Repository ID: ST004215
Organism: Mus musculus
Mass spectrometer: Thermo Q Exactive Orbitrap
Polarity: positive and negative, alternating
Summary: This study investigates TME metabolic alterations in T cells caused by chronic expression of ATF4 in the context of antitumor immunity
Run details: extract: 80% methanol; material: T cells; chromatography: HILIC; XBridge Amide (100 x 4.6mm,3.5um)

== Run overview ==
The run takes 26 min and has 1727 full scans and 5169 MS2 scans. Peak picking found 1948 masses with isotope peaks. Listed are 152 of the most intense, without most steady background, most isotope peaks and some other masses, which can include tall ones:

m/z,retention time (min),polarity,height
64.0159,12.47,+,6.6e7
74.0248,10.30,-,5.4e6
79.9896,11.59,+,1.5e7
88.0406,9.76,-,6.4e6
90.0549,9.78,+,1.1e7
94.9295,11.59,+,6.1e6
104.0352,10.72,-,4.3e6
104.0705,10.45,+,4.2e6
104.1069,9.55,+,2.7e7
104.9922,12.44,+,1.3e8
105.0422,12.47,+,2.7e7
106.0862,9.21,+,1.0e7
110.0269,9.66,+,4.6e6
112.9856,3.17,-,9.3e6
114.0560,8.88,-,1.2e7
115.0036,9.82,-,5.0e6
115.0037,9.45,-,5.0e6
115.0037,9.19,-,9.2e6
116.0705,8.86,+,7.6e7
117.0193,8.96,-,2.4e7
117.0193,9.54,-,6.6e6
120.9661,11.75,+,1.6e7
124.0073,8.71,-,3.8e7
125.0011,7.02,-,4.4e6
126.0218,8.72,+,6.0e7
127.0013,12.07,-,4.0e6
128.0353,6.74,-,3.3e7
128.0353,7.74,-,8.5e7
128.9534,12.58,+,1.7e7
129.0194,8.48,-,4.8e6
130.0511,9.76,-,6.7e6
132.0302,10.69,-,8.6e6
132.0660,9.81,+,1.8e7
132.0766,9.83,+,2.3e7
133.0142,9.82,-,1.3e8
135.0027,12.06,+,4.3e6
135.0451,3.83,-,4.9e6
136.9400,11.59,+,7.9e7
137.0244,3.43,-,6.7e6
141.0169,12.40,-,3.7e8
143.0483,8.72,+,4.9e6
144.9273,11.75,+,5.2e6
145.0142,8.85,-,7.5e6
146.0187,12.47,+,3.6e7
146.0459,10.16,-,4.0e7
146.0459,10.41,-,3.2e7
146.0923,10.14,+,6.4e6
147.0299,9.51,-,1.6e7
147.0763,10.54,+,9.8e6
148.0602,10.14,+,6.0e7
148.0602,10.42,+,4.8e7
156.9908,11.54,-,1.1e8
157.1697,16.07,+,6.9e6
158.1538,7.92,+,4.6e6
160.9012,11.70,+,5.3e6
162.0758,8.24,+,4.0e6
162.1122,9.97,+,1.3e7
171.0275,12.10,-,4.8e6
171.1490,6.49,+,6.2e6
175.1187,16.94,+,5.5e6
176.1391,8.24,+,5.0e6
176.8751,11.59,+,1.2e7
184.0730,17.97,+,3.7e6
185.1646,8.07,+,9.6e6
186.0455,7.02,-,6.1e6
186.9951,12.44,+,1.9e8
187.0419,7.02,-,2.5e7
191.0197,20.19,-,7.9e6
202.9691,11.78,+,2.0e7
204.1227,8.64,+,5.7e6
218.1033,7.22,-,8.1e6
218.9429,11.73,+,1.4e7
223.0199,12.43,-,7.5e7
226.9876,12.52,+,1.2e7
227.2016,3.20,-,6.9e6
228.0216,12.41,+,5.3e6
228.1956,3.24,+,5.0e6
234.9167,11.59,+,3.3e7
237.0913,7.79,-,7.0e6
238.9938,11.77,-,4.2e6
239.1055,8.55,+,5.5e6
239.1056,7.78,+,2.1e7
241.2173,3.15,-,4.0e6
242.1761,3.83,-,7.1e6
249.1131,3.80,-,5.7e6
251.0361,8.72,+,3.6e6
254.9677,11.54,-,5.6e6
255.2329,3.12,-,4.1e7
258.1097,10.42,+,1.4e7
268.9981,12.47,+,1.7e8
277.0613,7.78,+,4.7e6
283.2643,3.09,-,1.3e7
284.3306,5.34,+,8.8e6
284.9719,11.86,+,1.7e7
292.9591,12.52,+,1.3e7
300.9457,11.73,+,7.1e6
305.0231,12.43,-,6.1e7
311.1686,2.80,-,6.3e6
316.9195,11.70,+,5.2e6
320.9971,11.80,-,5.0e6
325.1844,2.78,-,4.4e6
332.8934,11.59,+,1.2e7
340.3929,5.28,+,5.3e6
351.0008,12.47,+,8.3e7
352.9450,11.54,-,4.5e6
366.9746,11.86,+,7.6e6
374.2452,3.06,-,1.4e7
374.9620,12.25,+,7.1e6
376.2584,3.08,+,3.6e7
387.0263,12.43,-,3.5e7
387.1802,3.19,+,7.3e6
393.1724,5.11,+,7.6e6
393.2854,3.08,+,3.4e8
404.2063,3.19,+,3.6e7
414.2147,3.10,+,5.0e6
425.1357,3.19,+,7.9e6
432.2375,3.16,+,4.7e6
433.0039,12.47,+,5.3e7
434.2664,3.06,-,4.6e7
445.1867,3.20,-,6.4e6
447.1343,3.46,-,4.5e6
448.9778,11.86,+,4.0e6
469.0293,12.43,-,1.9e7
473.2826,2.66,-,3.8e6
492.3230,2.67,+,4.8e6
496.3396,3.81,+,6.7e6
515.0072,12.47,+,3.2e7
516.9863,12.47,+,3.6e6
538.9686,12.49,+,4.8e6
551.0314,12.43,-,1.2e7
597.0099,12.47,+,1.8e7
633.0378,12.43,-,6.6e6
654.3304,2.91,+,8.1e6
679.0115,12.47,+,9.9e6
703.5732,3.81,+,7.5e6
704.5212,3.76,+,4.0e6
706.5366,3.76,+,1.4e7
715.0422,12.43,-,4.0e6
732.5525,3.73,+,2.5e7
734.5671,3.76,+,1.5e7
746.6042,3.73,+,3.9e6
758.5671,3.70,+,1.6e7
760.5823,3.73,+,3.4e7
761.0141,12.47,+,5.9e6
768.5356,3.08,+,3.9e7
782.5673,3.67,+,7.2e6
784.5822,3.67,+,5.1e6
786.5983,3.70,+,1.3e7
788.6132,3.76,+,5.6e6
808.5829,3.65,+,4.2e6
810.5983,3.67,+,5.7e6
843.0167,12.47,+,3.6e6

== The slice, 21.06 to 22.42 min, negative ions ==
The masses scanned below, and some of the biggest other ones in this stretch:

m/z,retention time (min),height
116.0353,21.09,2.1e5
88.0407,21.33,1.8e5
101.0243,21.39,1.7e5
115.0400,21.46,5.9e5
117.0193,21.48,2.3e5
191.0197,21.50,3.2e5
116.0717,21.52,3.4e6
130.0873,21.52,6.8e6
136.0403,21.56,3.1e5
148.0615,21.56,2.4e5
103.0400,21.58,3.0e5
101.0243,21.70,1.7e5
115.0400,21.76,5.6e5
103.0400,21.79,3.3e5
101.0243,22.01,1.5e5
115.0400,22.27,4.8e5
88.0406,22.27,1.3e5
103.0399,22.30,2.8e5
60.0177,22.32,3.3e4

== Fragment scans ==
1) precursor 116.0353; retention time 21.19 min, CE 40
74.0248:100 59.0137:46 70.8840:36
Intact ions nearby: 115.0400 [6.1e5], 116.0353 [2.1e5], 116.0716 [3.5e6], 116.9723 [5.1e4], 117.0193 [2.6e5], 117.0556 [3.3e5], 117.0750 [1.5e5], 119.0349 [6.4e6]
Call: Ion C4H6NO3-, likely [M-H]- of C4H7NO3; structure open.
Structure candidates for C4H7NO3 [M-H]-, most likely first:
0.28 [(2E)-2-hydroxyiminoethyl] acetate, CC(=O)OCC=NO
0.72 none of these
Assigned peaks:
59.0137 C2H3O2-
74.0248 C2H4NO2-

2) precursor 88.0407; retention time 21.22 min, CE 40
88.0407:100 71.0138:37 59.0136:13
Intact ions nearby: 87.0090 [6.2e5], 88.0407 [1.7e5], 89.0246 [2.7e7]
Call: Tentatively Alanine, CC(N)C(=O)O or a related isomer (C3H7NO2, [M-H]-). Class: Carboxylic acids and derivatives.
Structure candidates for C3H7NO2 [M-H]-, most likely first:
0.41 Alanine, CC(N)C(=O)O
0.06 beta-Alanine, NCCC(=O)O
0.53 none of these
Assigned peaks:
59.0136 C2H3O2-
71.0138 C3H3O2-
88.0407 precursor

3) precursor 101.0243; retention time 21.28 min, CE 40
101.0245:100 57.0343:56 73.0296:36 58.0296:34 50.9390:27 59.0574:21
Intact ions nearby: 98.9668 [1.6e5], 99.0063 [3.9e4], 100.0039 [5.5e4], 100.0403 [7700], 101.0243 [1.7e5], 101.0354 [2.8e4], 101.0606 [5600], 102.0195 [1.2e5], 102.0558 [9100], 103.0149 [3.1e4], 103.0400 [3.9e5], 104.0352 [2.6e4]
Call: Tentatively 2-Oxobutyric acid, CCC(=O)C(=O)O or a related isomer (C4H6O3, [M-H]-).
Structure candidates for C4H6O3 [M-H]-, most likely first:
0.38 2-Oxobutyric acid, CCC(=O)C(=O)O
0.07 Succinic acid semialdehyde, O=CCCC(=O)O
0.07 2-hydroxy-2-butenoic acid, CC=C(O)C(=O)O
0.48 none of these
Assigned peaks:
57.0343 C3H5O-
73.0296 C3H5O2-
101.0245 precursor

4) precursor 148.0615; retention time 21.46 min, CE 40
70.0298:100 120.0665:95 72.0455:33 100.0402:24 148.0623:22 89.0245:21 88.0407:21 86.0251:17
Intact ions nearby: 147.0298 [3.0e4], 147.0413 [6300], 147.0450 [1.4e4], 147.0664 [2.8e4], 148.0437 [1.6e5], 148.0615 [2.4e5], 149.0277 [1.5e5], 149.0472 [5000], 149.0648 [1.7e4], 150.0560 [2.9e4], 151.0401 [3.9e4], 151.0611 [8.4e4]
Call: Ion formula C5H10NO4-; adduct and structure open.
Assigned peaks:
70.0298 C3H4NO-
72.0455 C3H6NO-
86.0251 C3H4NO2-
88.0407 C3H6NO2-
89.0245 C3H5O3-
100.0402 C4H6NO2-
120.0665 C4H10NO3-
148.0623 precursor

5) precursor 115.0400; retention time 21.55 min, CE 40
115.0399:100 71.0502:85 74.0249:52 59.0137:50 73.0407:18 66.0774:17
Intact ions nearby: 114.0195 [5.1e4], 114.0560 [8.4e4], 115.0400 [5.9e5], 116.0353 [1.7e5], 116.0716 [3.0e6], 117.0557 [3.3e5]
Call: Ion C5H7O3-, likely [M-H]- of C5H8O3; structure open.
Structure candidates for C5H8O3 [M-H]-, most likely first:
0.27 Levulinic acid, CC(=O)CCC(=O)O
0.12 5-oxopentanoate, O=CCCCC(=O)O
0.05 3-hydroxypent-3-enoic acid, CC=C(O)CC(=O)O
0.56 none of these
Assigned peaks:
59.0137 C2H3O2-
71.0502 C4H7O-
115.0399 precursor

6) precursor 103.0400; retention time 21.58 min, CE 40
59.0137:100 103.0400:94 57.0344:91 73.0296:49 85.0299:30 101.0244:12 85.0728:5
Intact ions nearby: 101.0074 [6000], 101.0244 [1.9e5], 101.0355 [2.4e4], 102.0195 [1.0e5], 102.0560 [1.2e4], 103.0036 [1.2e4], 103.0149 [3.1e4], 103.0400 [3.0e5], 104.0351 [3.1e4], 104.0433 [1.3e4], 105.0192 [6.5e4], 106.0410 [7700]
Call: Ion formula C4H7O3-; adduct and structure open.
Assigned peaks:
57.0344 C3H5O-
59.0137 C2H3O2-
73.0296 C3H5O2-
85.0299 C4H5O2-
103.0400 precursor

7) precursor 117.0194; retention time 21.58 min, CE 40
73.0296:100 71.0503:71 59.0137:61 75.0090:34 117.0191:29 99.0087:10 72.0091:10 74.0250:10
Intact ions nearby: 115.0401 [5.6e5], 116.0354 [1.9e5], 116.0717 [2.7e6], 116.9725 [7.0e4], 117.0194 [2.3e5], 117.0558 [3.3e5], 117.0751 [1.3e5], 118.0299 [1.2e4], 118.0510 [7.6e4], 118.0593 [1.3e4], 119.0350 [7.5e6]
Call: Ion formula C4H5O4-; adduct and structure open.
Assigned peaks:
59.0137 C2H3O2-
73.0296 C3H5O2-
75.0090 C2H3O3-
99.0087 C4H3O3-
117.0191 precursor

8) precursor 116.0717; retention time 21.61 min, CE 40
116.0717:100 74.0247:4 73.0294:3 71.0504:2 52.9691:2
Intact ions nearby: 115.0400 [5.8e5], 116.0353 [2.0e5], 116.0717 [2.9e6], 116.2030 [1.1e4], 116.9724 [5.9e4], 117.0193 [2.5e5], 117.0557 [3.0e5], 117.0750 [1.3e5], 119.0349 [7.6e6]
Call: Ion formula C5H10NO2-; adduct and structure open.
Assigned peaks:
71.0504 C4H7O-
73.0294 C3H5O2-
74.0247 C2H4NO2-
116.0717 precursor

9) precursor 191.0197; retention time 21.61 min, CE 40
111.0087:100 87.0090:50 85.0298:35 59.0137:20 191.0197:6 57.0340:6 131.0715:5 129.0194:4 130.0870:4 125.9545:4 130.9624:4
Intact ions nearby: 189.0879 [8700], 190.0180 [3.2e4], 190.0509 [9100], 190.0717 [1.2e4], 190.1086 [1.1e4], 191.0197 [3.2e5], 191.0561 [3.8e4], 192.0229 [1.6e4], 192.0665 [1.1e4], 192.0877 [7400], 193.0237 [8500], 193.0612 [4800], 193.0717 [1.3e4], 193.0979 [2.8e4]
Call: Neutral formula C6H8O7 ([M-H]-); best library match Citric acid, SMILES O=C(O)CC(O)(CC(=O)O)C(=O)O. A positional isomer or stereoisomer could give the same spectrum. (Organic acids and derivatives > Carboxylic acids and derivatives).
Assigned peaks:
57.0340 C3H5O-
59.0137 C2H3O2- acetate or sugar cross-ring ion
85.0298 C4H5O2-
87.0090 C3H3O3-
111.0087 C5H3O3-
129.0194 C5H5O4-
191.0197 precursor

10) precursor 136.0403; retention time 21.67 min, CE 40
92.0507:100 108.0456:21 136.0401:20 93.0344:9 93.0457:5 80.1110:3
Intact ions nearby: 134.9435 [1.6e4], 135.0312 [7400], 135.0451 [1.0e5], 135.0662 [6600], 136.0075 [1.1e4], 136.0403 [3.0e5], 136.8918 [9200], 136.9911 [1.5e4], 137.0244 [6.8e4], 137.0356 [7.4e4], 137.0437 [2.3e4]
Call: Ion C7H6NO2-, likely [M-H]- of C7H7NO2; structure open.
Structure candidates for C7H7NO2 [M-H]-, most likely first:
0.05 2-Aminobenzoic acid, Nc1ccccc1C(=O)O
0.03 N-hydroxy-N-phenylformamide, O=CN(O)c1ccccc1
0.03 4-aminobenzoic acid, Nc1ccc(C(=O)O)cc1
0.89 none of these
Assigned peaks:
92.0507 C6H6N-
93.0344 C6H5O-
108.0456 C6H6NO-
136.0401 precursor

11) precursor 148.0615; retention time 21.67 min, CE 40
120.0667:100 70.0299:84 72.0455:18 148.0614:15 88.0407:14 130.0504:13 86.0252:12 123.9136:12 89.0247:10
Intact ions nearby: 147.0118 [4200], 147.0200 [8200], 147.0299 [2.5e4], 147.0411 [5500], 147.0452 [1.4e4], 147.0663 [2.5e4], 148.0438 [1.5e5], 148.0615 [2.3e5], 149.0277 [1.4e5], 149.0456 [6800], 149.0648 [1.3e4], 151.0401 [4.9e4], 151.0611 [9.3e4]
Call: Ion formula C5H10NO4-; adduct and structure open.
Assigned peaks:
70.0299 C3H4NO-
72.0455 C3H6NO-
86.0252 C3H4NO2-
88.0407 C3H6NO2-
89.0247 C3H5O3-
120.0667 C4H10NO3-
130.0504 C5H8NO3-
148.0614 precursor

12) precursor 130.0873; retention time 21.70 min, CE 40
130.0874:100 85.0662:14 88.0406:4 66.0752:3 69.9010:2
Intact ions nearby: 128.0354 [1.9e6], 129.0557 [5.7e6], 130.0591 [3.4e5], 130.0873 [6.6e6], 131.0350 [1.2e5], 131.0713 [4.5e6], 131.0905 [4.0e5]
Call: Ion formula C6H12NO2-; adduct and structure open.
Assigned peaks:
85.0662 C5H9O-
88.0406 C3H6NO2-
130.0874 precursor

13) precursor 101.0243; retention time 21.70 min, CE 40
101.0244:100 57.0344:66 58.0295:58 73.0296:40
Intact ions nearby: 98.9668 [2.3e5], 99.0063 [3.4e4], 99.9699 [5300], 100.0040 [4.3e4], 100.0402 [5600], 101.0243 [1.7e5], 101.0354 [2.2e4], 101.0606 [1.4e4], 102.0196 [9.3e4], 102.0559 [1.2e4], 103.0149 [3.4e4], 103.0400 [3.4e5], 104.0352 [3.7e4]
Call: Ion C4H5O3-, likely [M-H]- of C4H6O3; structure open.
Structure candidates for C4H6O3 [M-H]-, most likely first:
0.26 2-Oxobutyric acid, CCC(=O)C(=O)O
0.07 Methylmalonic acid semialdehyde, CC(C=O)C(=O)O
0.67 none of these
Assigned peaks:
57.0344 C3H5O-
73.0296 C3H5O2-
101.0244 precursor

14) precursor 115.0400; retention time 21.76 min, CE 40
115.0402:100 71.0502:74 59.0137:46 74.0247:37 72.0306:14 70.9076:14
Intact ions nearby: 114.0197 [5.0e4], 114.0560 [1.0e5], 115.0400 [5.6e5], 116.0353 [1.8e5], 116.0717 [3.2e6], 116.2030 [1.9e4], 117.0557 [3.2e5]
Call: Ion C5H7O3-, likely [M-H]- of C5H8O3; structure open.
Structure candidates for C5H8O3 [M-H]-, most likely first:
0.28 5-oxopentanoate, O=CCCCC(=O)O
0.09 3-hydroxypent-3-enoic acid, CC=C(O)CC(=O)O
0.03 4-hydroxypent-2-enoic acid, CC(O)C=CC(=O)O
0.60 none of these
Assigned peaks:
59.0137 C2H3O2-
71.0502 C4H7O-
115.0402 precursor

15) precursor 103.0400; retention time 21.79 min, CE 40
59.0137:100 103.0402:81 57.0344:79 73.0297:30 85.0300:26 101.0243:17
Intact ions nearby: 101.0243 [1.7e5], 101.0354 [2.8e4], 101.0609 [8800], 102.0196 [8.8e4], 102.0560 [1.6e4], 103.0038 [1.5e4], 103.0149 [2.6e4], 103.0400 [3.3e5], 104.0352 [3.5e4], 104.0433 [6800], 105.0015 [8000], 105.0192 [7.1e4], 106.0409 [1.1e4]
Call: Ion formula C4H7O3-; adduct and structure open.
Assigned peaks:
57.0344 C3H5O-
59.0137 C2H3O2-
73.0297 C3H5O2-
85.0300 C4H5O2-
103.0402 precursor

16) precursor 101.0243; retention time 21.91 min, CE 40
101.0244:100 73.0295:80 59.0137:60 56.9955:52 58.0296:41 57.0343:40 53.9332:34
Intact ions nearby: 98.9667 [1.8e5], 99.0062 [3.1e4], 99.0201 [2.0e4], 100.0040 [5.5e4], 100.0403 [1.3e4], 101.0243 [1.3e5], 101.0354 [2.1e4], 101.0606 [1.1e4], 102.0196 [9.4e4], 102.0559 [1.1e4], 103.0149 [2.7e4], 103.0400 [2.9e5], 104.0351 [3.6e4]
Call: Ion C4H5O3-, likely [M-H]- of C4H6O3; structure open.
Assigned peaks:
57.0343 C3H5O-
59.0137 C2H3O2-
73.0295 C3H5O2-
101.0244 precursor

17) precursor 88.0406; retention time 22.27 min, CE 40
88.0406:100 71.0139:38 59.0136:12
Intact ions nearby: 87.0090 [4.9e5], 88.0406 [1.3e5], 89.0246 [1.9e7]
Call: Tentatively Alanine, CC(N)C(=O)O or a related isomer (C3H7NO2, [M-H]-). Class: Carboxylic acids and derivatives.
Structure candidates for C3H7NO2 [M-H]-, most likely first:
0.41 Alanine, CC(N)C(=O)O
0.06 beta-Alanine, NCCC(=O)O
0.53 none of these
Assigned peaks:
59.0136 C2H3O2-
71.0139 C3H3O2-
88.0406 precursor

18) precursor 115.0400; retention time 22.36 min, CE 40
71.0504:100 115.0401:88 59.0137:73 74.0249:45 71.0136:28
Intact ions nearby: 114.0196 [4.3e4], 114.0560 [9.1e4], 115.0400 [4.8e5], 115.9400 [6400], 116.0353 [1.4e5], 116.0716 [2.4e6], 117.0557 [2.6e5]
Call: Ion C5H7O3-, likely [M-H]- of C5H8O3; structure open.
Structure candidates for C5H8O3 [M-H]-, most likely first:
0.34 5-oxopentanoate, O=CCCCC(=O)O
0.66 none of these
Assigned peaks:
59.0137 C2H3O2-
71.0136 C3H3O2-
71.0504 C4H7O-
115.0401 precursor

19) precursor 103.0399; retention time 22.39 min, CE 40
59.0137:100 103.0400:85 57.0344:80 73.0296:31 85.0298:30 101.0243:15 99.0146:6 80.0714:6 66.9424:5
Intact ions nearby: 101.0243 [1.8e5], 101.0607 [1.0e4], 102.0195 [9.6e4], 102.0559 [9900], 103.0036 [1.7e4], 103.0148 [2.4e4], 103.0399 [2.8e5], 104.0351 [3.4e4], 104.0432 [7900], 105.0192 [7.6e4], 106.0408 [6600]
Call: Ion formula C4H7O3-; adduct and structure open.
Assigned peaks:
57.0344 C3H5O-
59.0137 C2H3O2-
73.0296 C3H5O2-
85.0298 C4H5O2-
103.0400 precursor

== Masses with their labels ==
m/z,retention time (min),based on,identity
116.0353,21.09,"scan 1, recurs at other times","probably C4H7NO3 [M-H]- (perhaps background, or a peak's tail)"
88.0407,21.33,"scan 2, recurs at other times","tentatively Alanine or an isomer, C3H7NO2 [M-H]- (perhaps background, or a peak's tail)"
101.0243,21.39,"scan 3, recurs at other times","tentatively 2-Oxobutyric acid or an isomer, C4H6O3 [M-H]- (perhaps background, or a peak's tail)"
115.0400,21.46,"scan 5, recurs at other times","probably C5H8O3 [M-H]- (perhaps background, or a peak's tail)"
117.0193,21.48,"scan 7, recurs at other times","C4H5O4- (perhaps background, or a peak's tail)"
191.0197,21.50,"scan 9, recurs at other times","putatively Citric acid, C6H8O7 [M-H]- (perhaps background, or a peak's tail)"
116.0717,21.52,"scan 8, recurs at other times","C5H10NO2- (perhaps background, or a peak's tail)"
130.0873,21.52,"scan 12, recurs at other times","C6H12NO2- (perhaps background, or a peak's tail)"
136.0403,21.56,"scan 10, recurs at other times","probably C7H7NO2 [M-H]- (perhaps background, or a peak's tail)"
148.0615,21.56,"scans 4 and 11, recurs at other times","C5H10NO4- (perhaps background, or a peak's tail)"
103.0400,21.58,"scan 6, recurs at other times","C4H7O3- (perhaps background, or a peak's tail)"
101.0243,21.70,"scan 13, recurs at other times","probably C4H6O3 [M-H]- (perhaps background, or a peak's tail)"
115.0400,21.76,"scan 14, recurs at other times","probably C5H8O3 [M-H]- (perhaps background, or a peak's tail)"
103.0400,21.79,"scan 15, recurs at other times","C4H7O3- (perhaps background, or a peak's tail)"
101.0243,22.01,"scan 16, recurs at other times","probably C4H6O3 [M-H]- (perhaps background, or a peak's tail)"
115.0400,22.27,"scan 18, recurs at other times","probably C5H8O3 [M-H]- (perhaps background, or a peak's tail)"
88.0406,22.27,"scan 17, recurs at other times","tentatively Alanine or an isomer, C3H7NO2 [M-H]- (perhaps background, or a peak's tail)"
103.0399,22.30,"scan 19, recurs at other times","C4H7O3- (perhaps background, or a peak's tail)"
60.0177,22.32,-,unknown